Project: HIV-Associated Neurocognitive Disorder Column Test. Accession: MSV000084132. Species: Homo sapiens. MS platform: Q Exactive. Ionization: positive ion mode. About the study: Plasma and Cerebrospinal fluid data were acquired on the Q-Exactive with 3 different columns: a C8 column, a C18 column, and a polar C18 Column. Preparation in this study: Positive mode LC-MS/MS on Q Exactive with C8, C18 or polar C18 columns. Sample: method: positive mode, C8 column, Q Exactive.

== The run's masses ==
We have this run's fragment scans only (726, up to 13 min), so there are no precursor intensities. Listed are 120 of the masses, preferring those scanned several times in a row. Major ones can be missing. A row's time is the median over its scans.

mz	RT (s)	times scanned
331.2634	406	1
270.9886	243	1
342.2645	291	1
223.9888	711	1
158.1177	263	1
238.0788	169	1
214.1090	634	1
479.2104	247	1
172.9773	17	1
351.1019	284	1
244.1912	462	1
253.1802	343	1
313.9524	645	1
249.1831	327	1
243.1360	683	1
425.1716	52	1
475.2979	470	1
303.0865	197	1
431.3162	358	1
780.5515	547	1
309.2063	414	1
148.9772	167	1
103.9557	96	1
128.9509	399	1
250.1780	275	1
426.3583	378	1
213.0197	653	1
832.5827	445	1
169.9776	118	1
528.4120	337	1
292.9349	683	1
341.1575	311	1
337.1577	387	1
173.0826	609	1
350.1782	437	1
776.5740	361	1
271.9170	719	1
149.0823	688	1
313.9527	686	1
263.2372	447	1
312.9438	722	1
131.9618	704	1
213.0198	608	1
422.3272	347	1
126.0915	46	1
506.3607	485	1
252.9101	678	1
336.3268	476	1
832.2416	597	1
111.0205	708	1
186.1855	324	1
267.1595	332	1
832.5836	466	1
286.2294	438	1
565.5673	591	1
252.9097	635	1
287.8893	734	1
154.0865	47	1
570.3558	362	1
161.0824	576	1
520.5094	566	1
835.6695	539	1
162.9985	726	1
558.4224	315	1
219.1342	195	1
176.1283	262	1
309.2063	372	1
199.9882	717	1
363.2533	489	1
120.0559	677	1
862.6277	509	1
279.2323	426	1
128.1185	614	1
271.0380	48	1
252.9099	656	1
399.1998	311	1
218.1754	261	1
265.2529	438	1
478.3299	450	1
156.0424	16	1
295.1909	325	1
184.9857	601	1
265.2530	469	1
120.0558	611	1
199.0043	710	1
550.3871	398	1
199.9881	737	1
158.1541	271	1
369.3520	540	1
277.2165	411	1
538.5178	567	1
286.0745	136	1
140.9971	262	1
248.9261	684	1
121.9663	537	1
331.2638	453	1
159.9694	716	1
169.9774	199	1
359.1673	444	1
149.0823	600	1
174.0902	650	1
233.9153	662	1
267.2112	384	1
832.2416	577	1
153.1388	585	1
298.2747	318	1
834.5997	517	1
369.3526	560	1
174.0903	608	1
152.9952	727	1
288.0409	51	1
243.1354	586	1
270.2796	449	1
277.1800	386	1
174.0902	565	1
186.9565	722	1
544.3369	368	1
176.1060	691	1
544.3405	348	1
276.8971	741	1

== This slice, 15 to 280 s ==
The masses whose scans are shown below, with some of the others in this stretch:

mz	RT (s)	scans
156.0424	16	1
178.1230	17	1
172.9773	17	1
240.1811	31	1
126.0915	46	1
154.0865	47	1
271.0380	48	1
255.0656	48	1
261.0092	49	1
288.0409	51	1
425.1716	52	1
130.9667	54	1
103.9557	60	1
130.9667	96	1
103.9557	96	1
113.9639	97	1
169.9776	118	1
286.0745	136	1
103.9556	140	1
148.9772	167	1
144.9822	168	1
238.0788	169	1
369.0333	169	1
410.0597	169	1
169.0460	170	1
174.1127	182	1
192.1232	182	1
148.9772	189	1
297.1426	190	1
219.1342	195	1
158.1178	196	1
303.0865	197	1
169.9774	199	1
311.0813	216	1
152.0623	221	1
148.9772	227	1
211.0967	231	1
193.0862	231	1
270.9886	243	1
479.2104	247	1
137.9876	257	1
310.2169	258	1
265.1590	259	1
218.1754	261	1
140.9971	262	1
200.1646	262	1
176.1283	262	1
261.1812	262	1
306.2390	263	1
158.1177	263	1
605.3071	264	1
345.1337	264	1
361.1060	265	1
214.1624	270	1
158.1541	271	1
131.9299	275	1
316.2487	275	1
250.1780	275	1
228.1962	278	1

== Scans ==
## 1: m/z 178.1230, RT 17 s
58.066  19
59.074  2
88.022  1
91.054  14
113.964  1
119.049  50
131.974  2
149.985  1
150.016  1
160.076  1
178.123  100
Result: Composition C11H16NO+; not identified further. (p = 1.00).
Chance of each structure for C11H16NO [M]+: (3-formylphenyl)methyl-trimethylazanium, C[N+](C)(C)Cc1cccc(C=O)c1 (0.34); (2-formylphenyl)methyl-trimethylazanium, C[N+](C)(C)Cc1ccccc1C=O (0.27); trimethyl(phenacyl)azanium, C[N+](C)(C)CC(=O)c1ccccc1 (0.16); (4-formylphenyl)methyl-trimethylazanium, C[N+](C)(C)Cc1ccc(C=O)cc1 (0.04); none of these (0.19)
Annotated peaks: 178.123 precursor; 119.049 C8H7O+ loss of C3H9N; 91.054 C7H7+ loss of C4H9NO; 58.066 C3H8N+ loss of C8H8O

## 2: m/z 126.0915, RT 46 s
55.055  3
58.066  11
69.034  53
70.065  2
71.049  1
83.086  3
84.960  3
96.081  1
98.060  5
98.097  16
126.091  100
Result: Composition C7H12NO+; not identified further. Possibly formed in the source. (p = 1.00).
Annotated peaks: 126.091 precursor; 98.097 C6H12N+ loss of CO; 98.060 C5H8NO+ loss of C2H4; 83.086 C6H11+ loss of HNCO; 69.034 C4H5O+ loss of C3H7N; 58.066 C3H8N+ loss of C4H4O; 55.055 C4H7+ loss of C3H5NO

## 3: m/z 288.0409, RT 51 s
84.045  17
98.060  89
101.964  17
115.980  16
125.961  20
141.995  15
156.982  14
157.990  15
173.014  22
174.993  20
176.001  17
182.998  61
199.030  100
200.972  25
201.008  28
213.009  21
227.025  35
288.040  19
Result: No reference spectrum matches. No formula scored well. Losses from the precursor: C2H5NO2 to 213.009. Low-mass fragments fit 84.045 C4H6NO+. Commonly read as 84.045 (glutamate or glutamine fragment), though other structures fit.

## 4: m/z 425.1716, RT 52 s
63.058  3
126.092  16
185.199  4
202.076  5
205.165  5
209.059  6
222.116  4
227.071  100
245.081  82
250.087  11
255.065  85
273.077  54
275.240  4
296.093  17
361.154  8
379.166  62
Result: Ion formula probably C23H25N2O6+. (p = 0.78).
Annotated peaks: 379.166 C22H23N2O4+ loss of CH2O2; 296.093 C17H14NO4+ loss of C6H11NO2; 273.077 C15H13O5+ loss of C8H12N2O; 255.065 C15H11O4+ loss of C8H14N2O2; 250.087 C16H12NO2+ loss of C7H13NO4; 245.081 C14H13O4+ loss of C9H12N2O2; 227.071 C14H11O3+ loss of C9H14N2O3; 209.059 C14H9O2+; 126.092 C7H12NO+

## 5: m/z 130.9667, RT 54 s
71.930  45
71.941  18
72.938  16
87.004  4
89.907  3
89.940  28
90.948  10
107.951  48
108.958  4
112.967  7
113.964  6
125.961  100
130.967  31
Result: Likely inorganic or metal-containing ion. (p = 0.80)

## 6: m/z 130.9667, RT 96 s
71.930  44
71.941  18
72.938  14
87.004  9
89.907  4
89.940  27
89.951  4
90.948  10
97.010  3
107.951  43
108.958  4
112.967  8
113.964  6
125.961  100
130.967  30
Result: Likely inorganic or metal-containing ion. (p = 0.80)

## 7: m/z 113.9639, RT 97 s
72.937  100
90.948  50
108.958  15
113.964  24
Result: Reads as iron adduct ion (FeC2H4NO+). (p = 0.97)

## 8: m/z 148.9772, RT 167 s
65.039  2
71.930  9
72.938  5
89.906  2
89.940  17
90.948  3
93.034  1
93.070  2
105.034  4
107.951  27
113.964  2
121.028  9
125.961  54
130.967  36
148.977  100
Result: Likely inorganic or metal-containing ion. (p = 0.80)

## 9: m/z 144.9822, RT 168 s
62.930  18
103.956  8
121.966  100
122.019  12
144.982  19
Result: Likely inorganic or metal-containing ion. (p = 0.80)

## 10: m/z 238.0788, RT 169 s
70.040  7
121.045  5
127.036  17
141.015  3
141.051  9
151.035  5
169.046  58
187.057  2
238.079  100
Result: C11H10F2N3O+; most likely C11H9F2N3O as [M+H]+. No structure assigned. (p = 0.98). Likely class: Benzene and substituted derivatives.
Chance of each structure for C11H9F2N3O [M+H]+: Fc1ccc(C2(Cn3cncn3)CO2)c(F)c1 (0.49); none of these (0.51)
Annotated peaks: 238.079 precursor; 169.046 C9H7F2O+ loss of C2H3N3; 151.035 C9H5F2+ loss of C2H5N3O; 141.051 C8H7F2+ loss of C3H3N3O; 141.015 C7H3F2O+ loss of C4H7N3; 127.036 C7H5F2+ loss of C4H5N3O; 121.045 C8H6F+ loss of C3H4FN3O

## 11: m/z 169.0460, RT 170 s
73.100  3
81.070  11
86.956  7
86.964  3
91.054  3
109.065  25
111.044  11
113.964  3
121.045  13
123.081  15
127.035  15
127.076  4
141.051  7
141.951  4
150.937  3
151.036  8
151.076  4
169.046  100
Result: Composition C9H7F2O+; not identified further. Possibly formed in the source.

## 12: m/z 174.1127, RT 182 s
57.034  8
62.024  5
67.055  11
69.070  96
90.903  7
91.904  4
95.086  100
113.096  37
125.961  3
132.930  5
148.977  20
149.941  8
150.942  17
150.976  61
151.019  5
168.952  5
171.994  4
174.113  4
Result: Composition C8H16NO3+; not identified further. Another ion of the same compound would help confirm this. (p = 0.98).
Annotated peaks: 174.113 precursor; 113.096 C7H13O+ loss of CH3NO2; 95.086 C7H11+ loss of CH5NO3; 69.070 C5H9+ loss of C3H7NO3; 67.055 C5H7+ loss of C3H9NO3; 62.024 CH4NO2+ loss of C7H12O; 57.034 C3H5O+ loss of C5H11NO2

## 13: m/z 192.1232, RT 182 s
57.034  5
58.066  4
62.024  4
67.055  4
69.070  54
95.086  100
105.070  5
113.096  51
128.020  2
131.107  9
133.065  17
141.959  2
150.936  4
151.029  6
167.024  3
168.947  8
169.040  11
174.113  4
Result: Composition C8H18NO4+; not identified further. (p = 1.00).
Annotated peaks: 174.113 C8H16NO3+ loss of H2O; 131.107 C7H15O2+ loss of CH3NO2; 113.096 C7H13O+ loss of CH5NO3; 95.086 C7H11+; 69.070 C5H9+ loss of C3H9NO4; 62.024 CH4NO2+ loss of C7H14O2; 57.034 C3H5O+ loss of C5H13NO3

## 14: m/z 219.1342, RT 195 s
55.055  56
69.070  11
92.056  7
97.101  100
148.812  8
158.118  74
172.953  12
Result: Composition C9H19N2O4+; not identified further. (p = 1.00). Likely class: Carboxylic acids and derivatives.
Annotated peaks: 158.118 C8H16NO2+ loss of CH3NO2; 97.101 C7H13+ loss of C2H6N2O4; 69.070 C5H9+ loss of C4H10N2O4; 55.055 C4H7+ loss of C5H12N2O4

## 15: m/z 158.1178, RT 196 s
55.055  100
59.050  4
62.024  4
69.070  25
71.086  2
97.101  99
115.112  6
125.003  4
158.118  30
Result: Composition C8H16NO2+; not identified further. Possibly formed in the source. (p = 1.00).
Annotated peaks: 158.118 precursor; 115.112 C7H15O+ loss of HNCO; 97.101 C7H13+ loss of CH3NO2; 69.070 C5H9+ loss of C3H7NO2; 62.024 CH4NO2+ loss of C7H12; 55.055 C4H7+ loss of C4H9NO2

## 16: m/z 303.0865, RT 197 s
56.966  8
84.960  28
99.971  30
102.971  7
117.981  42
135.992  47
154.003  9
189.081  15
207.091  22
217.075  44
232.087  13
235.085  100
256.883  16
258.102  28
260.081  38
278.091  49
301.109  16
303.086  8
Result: Reads as calcium adduct ion (CaC10H19N2O6+). (p = 0.64)

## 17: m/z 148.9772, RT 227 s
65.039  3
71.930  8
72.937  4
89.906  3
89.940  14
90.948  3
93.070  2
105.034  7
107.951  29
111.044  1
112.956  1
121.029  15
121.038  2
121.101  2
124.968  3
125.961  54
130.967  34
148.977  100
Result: Reads as iron adduct ion (FeC2H7NO3+). (p = 0.97)

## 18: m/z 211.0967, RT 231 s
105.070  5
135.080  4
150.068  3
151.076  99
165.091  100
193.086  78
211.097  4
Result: [M+H]+ of C11H14O4; a weak lead is 3-(3,5-dimethoxyphenyl)propanoic acid, COc1cc(CCC(=O)O)cc(OC)c1 or something close to it. (p = 0.51). Likely class: Phenylpropanoic acids.
Chance of each structure for C11H14O4 [M+H]+: 3-(3,5-dimethoxyphenyl)propanoic acid, COc1cc(CCC(=O)O)cc(OC)c1 (0.38); none of these (0.62)
Annotated peaks: 211.097 precursor; 193.086 C11H13O3+ loss of H2O; 165.091 C10H13O2+ loss of CH2O2; 151.076 C9H11O2+ loss of C2H4O2; 105.070 C8H9+ loss of C3H6O4

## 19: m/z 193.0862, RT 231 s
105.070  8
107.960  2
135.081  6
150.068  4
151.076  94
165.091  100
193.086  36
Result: Comes out with scan 18, and together they fit one molecule, C11H14O4, as [M+H]+ there and [M+H-H2O]+ here. The ion is then C11H13O3+.
Annotated peaks: 193.086 precursor; 165.091 C10H13O2+ loss of CO; 151.076 C9H11O2+ loss of C2H2O; 135.081 C9H11O+ loss of C2H2O2; 105.070 C8H9+ loss of C3H4O3

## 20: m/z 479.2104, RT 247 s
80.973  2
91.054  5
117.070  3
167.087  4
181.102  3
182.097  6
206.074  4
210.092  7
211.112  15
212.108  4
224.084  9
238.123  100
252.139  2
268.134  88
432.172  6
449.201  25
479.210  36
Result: C28H32ClN2O3+; most likely C28H31ClN2O3 as [M+H]+. No structure assigned. (p = 0.97). Likely class: Benzene and substituted derivatives.
Annotated peaks: 479.210 precursor; 449.201 C27H30ClN2O2+ loss of CH2O; 268.134 C17H18NO2+; 238.123 C16H16NO+; 224.084 C12H15ClNO+; 212.108 C14H14NO+; 211.112 C15H15O+; 210.092 C14H12NO+; 206.074 C12H13ClN+; 182.097 C13H12N+; 167.087 C13H11+; 91.054 C7H7+

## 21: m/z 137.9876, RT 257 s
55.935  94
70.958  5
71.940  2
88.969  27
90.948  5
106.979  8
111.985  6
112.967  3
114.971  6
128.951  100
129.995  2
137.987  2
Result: Likely inorganic or metal-containing ion. (p = 0.80)

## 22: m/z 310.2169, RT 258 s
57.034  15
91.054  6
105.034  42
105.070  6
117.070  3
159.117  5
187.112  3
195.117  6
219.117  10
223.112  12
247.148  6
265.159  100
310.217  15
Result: Methadone, C21H27NO, [M+H]+, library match (level 2). SMILES CCC(=O)C(CC(C)N(C)C)(c1ccccc1)c1ccccc1 No standard was run, so an isomer is possible.
Annotated peaks: 310.217 precursor; 265.159 C19H21O+ loss of C2H7N; 247.148 C19H19+; 223.112 C16H15O+ loss of C5H13N; 195.117 C15H15+ loss of C6H13NO; 187.112 C13H15O+ loss of C8H13N; 159.117 C12H15+ loss of C9H13NO; 117.070 C9H9+ loss of C12H19NO; 105.070 C8H9+; 105.034 C7H5O+; 91.054 C7H7+; 57.034 C3H5O+

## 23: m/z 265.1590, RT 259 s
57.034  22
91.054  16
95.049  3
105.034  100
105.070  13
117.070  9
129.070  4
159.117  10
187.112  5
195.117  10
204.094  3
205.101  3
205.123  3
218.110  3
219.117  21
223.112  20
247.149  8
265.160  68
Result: Composition C19H21O+; not identified further. (p = 0.99).
Annotated peaks: 265.160 precursor; 247.149 C19H19+ loss of H2O; 223.112 C16H15O+ loss of C3H6; 219.117 C17H15+ loss of C2H6O; 195.117 C15H15+ loss of C4H6O; 187.112 C13H15O+ loss of C6H6; 159.117 C12H15+ loss of C7H6O; 117.070 C9H9+ loss of C10H12O; 105.070 C8H9+ loss of C11H12O; 105.034 C7H5O+ loss of C12H16; 91.054 C7H7+ loss of C12H14O; 57.034 C3H5O+

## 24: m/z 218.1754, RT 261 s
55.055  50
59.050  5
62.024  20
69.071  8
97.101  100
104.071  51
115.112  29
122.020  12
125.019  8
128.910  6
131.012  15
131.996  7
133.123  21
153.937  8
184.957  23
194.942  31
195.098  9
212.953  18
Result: [M+H]+ of C11H23NO3; a weak lead is [2-(hydroxymethyl)-2-methylpentyl] N-propan-2-ylcarbamate, CCCC(C)(CO)COC(=O)NC(C)C or something close to it. (p = 0.52).
Chance of each structure for C11H23NO3 [M+H]+: [2-(hydroxymethyl)-2-methylpentyl] N-propan-2-ylcarbamate, CCCC(C)(CO)COC(=O)NC(C)C (0.37); none of these (0.63)
Annotated peaks: 133.123 C7H17O2+ loss of C4H7NO; 115.112 C7H15O+ loss of C4H9NO2; 104.071 C4H10NO2+ loss of C7H14O; 97.101 C7H13+ loss of C4H11NO3; 69.071 C5H9+ loss of C6H15NO3; 62.024 CH4NO2+ loss of C10H20O; 59.050 C3H7O+ loss of C8H17NO2; 55.055 C4H7+ loss of C7H17NO3

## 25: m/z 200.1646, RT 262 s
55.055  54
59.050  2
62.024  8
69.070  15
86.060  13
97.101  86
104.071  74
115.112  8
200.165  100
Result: Elutes with scan 24, and the two masses fit one molecule, C11H23NO3, as [M+H]+ there and [M+H-H2O]+ here. So this ion is probably C11H22NO2+.
Annotated peaks: 200.165 precursor; 115.112 C7H15O+ loss of C4H7NO; 104.071 C4H10NO2+ loss of C7H12; 97.101 C7H13+ loss of C4H9NO2; 86.060 C4H8NO+ loss of C7H14O; 69.070 C5H9+ loss of C6H13NO2; 62.024 CH4NO2+ loss of C10H18; 55.055 C4H7+ loss of C7H15NO2

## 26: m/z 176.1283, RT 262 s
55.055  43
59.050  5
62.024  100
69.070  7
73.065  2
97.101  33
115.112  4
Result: Composition C8H18NO3+; not identified further. (p = 1.00). Likely class: Carboxylic acids and derivatives.
Annotated peaks: 115.112 C7H15O+ loss of CH3NO2; 97.101 C7H13+ loss of CH5NO3; 69.070 C5H9+ loss of C3H9NO3; 62.024 CH4NO2+ loss of C7H14O; 59.050 C3H7O+ loss of C5H11NO2; 55.055 C4H7+ loss of C4H11NO3

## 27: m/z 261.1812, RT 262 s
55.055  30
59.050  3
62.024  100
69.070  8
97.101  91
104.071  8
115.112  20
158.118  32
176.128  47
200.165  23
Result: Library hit: Carisoprodol; C12H24N2O4; [M+H]+; CCCC(C)(COC(N)=O)COC(=O)NC(C)C. (Organic acids and derivatives > Carboxylic acids and derivatives).
Annotated peaks: 200.165 C11H22NO2+ loss of CH3NO2; 176.128 C8H18NO3+ loss of C4H7NO; 158.118 C8H16NO2+ loss of C4H9NO2; 115.112 C7H15O+ loss of C5H10N2O3; 104.071 C4H10NO2+ loss of C8H15NO2; 97.101 C7H13+ loss of C5H12N2O4; 69.070 C5H9+ loss of C7H16N2O4; 62.024 CH4NO2+ loss of C11H21NO2; 59.050 C3H7O+; 55.055 C4H7+

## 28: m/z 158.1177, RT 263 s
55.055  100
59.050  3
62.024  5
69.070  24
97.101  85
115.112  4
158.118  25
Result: Composition C8H16NO2+; not identified further. (p = 1.00).
Annotated peaks: 158.118 precursor; 115.112 C7H15O+ loss of HNCO; 97.101 C7H13+ loss of CH3NO2; 69.070 C5H9+ loss of C3H7NO2; 62.024 CH4NO2+ loss of C7H12; 55.055 C4H7+ loss of C4H9NO2

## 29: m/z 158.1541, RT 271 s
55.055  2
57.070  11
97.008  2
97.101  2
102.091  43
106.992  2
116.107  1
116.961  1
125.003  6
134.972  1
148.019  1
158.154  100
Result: C9H20NO+; most likely C9H19NO as [M+H]+. No structure assigned. (p = 0.95).
Annotated peaks: 158.154 precursor; 102.091 C5H12NO+ loss of C4H8; 97.101 C7H13+ loss of C2H7NO; 57.070 C4H9+ loss of C5H11NO; 55.055 C4H7+ loss of C5H13NO

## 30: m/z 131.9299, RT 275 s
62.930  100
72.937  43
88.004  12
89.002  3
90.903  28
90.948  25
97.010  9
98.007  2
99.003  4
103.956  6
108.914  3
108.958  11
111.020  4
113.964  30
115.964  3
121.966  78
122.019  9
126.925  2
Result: Likely inorganic or metal-containing ion. (p = 0.80)

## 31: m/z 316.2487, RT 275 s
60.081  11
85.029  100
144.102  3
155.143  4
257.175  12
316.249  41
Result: C17H33NO4, seen as [M+H]+: CAR 10:0. Branching and the place of the chain on the backbone are not determined.
Annotated peaks: 316.249 precursor; 257.175 C14H25O4+ loss of C3H9N; 155.143 C10H19O+ loss of C7H15NO3; 144.102 C7H14NO2+ loss of C10H20O2; 85.029 C4H5O2+; 60.081 C3H10N+

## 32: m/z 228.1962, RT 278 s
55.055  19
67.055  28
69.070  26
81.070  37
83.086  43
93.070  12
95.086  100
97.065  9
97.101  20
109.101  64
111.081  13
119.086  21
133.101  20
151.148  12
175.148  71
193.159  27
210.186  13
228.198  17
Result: Composition C13H26NO2+; not identified further. (p = 1.00). Likely class: Fatty Acyls.
Annotated peaks: 228.198 precursor; 210.186 C13H24NO+ loss of H2O; 193.159 C13H21O+ loss of H2O + NH3; 175.148 C13H19+ loss of 2 H2O + NH3; 151.148 C11H19+ loss of C2H7NO2; 133.101 C10H13+; 119.086 C9H11+; 111.081 C7H11O+ loss of C6H15NO; 109.101 C8H13+ loss of C5H13NO2; 97.101 C7H13+ loss of C6H13NO2; 97.065 C6H9O+ loss of C7H17NO; 95.086 C7H11+ loss of C6H15NO2; 93.070 C7H9+; 83.086 C6H11+ loss of C7H15NO2; 81.070 C6H9+ loss of C7H17NO2; 69.070 C5H9+ loss of C8H17NO2; 67.055 C5H7+ loss of C8H19NO2; 55.055 C4H7+ loss of C9H19NO2

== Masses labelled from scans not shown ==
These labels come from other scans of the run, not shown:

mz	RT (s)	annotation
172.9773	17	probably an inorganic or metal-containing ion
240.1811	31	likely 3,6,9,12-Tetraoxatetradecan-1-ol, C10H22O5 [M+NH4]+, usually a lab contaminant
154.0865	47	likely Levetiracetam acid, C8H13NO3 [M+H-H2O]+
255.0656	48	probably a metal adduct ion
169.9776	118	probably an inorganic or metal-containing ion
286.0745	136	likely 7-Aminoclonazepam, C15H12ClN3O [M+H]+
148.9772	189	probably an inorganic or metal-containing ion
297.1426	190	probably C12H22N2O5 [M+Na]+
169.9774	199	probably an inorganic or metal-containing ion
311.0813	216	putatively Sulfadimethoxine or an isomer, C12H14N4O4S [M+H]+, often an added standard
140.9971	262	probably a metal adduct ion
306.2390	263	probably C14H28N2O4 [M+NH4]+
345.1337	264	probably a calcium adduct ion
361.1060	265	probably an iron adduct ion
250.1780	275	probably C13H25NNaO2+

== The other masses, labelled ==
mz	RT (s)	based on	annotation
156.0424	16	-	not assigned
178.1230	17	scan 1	C11H16NO+
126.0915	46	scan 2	C7H12NO+
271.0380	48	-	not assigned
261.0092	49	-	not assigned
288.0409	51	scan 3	not assigned
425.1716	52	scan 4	tentatively C23H25N2O6+
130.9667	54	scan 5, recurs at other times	probably an inorganic or metal-containing ion (perhaps background, or a peak's tail)
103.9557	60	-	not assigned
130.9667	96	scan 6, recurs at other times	probably an inorganic or metal-containing ion (perhaps background, or a peak's tail)
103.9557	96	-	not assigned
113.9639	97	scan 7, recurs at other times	probably an iron adduct ion (perhaps background, or a peak's tail)
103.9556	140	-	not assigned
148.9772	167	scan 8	probably an inorganic or metal-containing ion
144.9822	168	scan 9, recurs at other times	probably an inorganic or metal-containing ion (perhaps background, or a peak's tail)
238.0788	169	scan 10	probably C11H9F2N3O [M+H]+
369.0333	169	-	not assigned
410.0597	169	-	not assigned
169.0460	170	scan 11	probably C9H7F2O+
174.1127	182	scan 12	probably C8H16NO3+
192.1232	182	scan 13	C8H18NO4+
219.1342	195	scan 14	C9H19N2O4+
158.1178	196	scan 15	C8H16NO2+
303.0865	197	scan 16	probably a calcium adduct ion
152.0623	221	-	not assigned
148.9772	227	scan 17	probably an iron adduct ion
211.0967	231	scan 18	tentatively 3-(3,5-dimethoxyphenyl)propanoic acid or an isomer, C11H14O4 [M+H]+
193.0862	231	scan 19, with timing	probably [M+H-H2O]+ of the molecule that gives 211.0967 (tentatively 3-(3,5-dimethoxyphenyl)propanoic acid or an isomer)
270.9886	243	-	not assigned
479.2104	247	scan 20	probably C28H31ClN2O3 [M+H]+
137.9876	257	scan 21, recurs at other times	probably an inorganic or metal-containing ion (perhaps background, or a peak's tail)
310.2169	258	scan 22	putatively Methadone, C21H27NO [M+H]+
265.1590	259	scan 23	C19H21O+
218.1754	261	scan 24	tentatively [2-(hydroxymethyl)-2-methylpentyl] N-propan-2-ylcarbamate or an isomer, C11H23NO3 [M+H]+
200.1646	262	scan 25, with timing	probably [M+H-H2O]+ of the molecule that gives 218.1754 (C11H23NO3)
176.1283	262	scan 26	C8H18NO3+
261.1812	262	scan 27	putatively Carisoprodol, C12H24N2O4 [M+H]+
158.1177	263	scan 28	C8H16NO2+
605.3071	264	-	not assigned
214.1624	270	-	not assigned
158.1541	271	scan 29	probably C9H19NO [M+H]+
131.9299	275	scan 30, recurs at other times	probably an inorganic or metal-containing ion (perhaps background, or a peak's tail)
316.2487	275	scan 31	putatively CAR 10:0, C17H33NO4 [M+H]+
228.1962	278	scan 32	C13H26NO2+

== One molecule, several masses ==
- At 231 s, 2 masses probably come from one molecule, tentatively 3-(3,5-dimethoxyphenyl)propanoic acid or an isomer (C11H14O4): 211.0967 [M+H]+ and 193.0862 [M+H-H2O]+.
- At 261 s, 2 masses probably come from one molecule, tentatively [2-(hydroxymethyl)-2-methylpentyl] N-propan-2-ylcarbamate or an isomer (C11H23NO3): 218.1754 [M+H]+ and 200.1646 [M+H-H2O]+.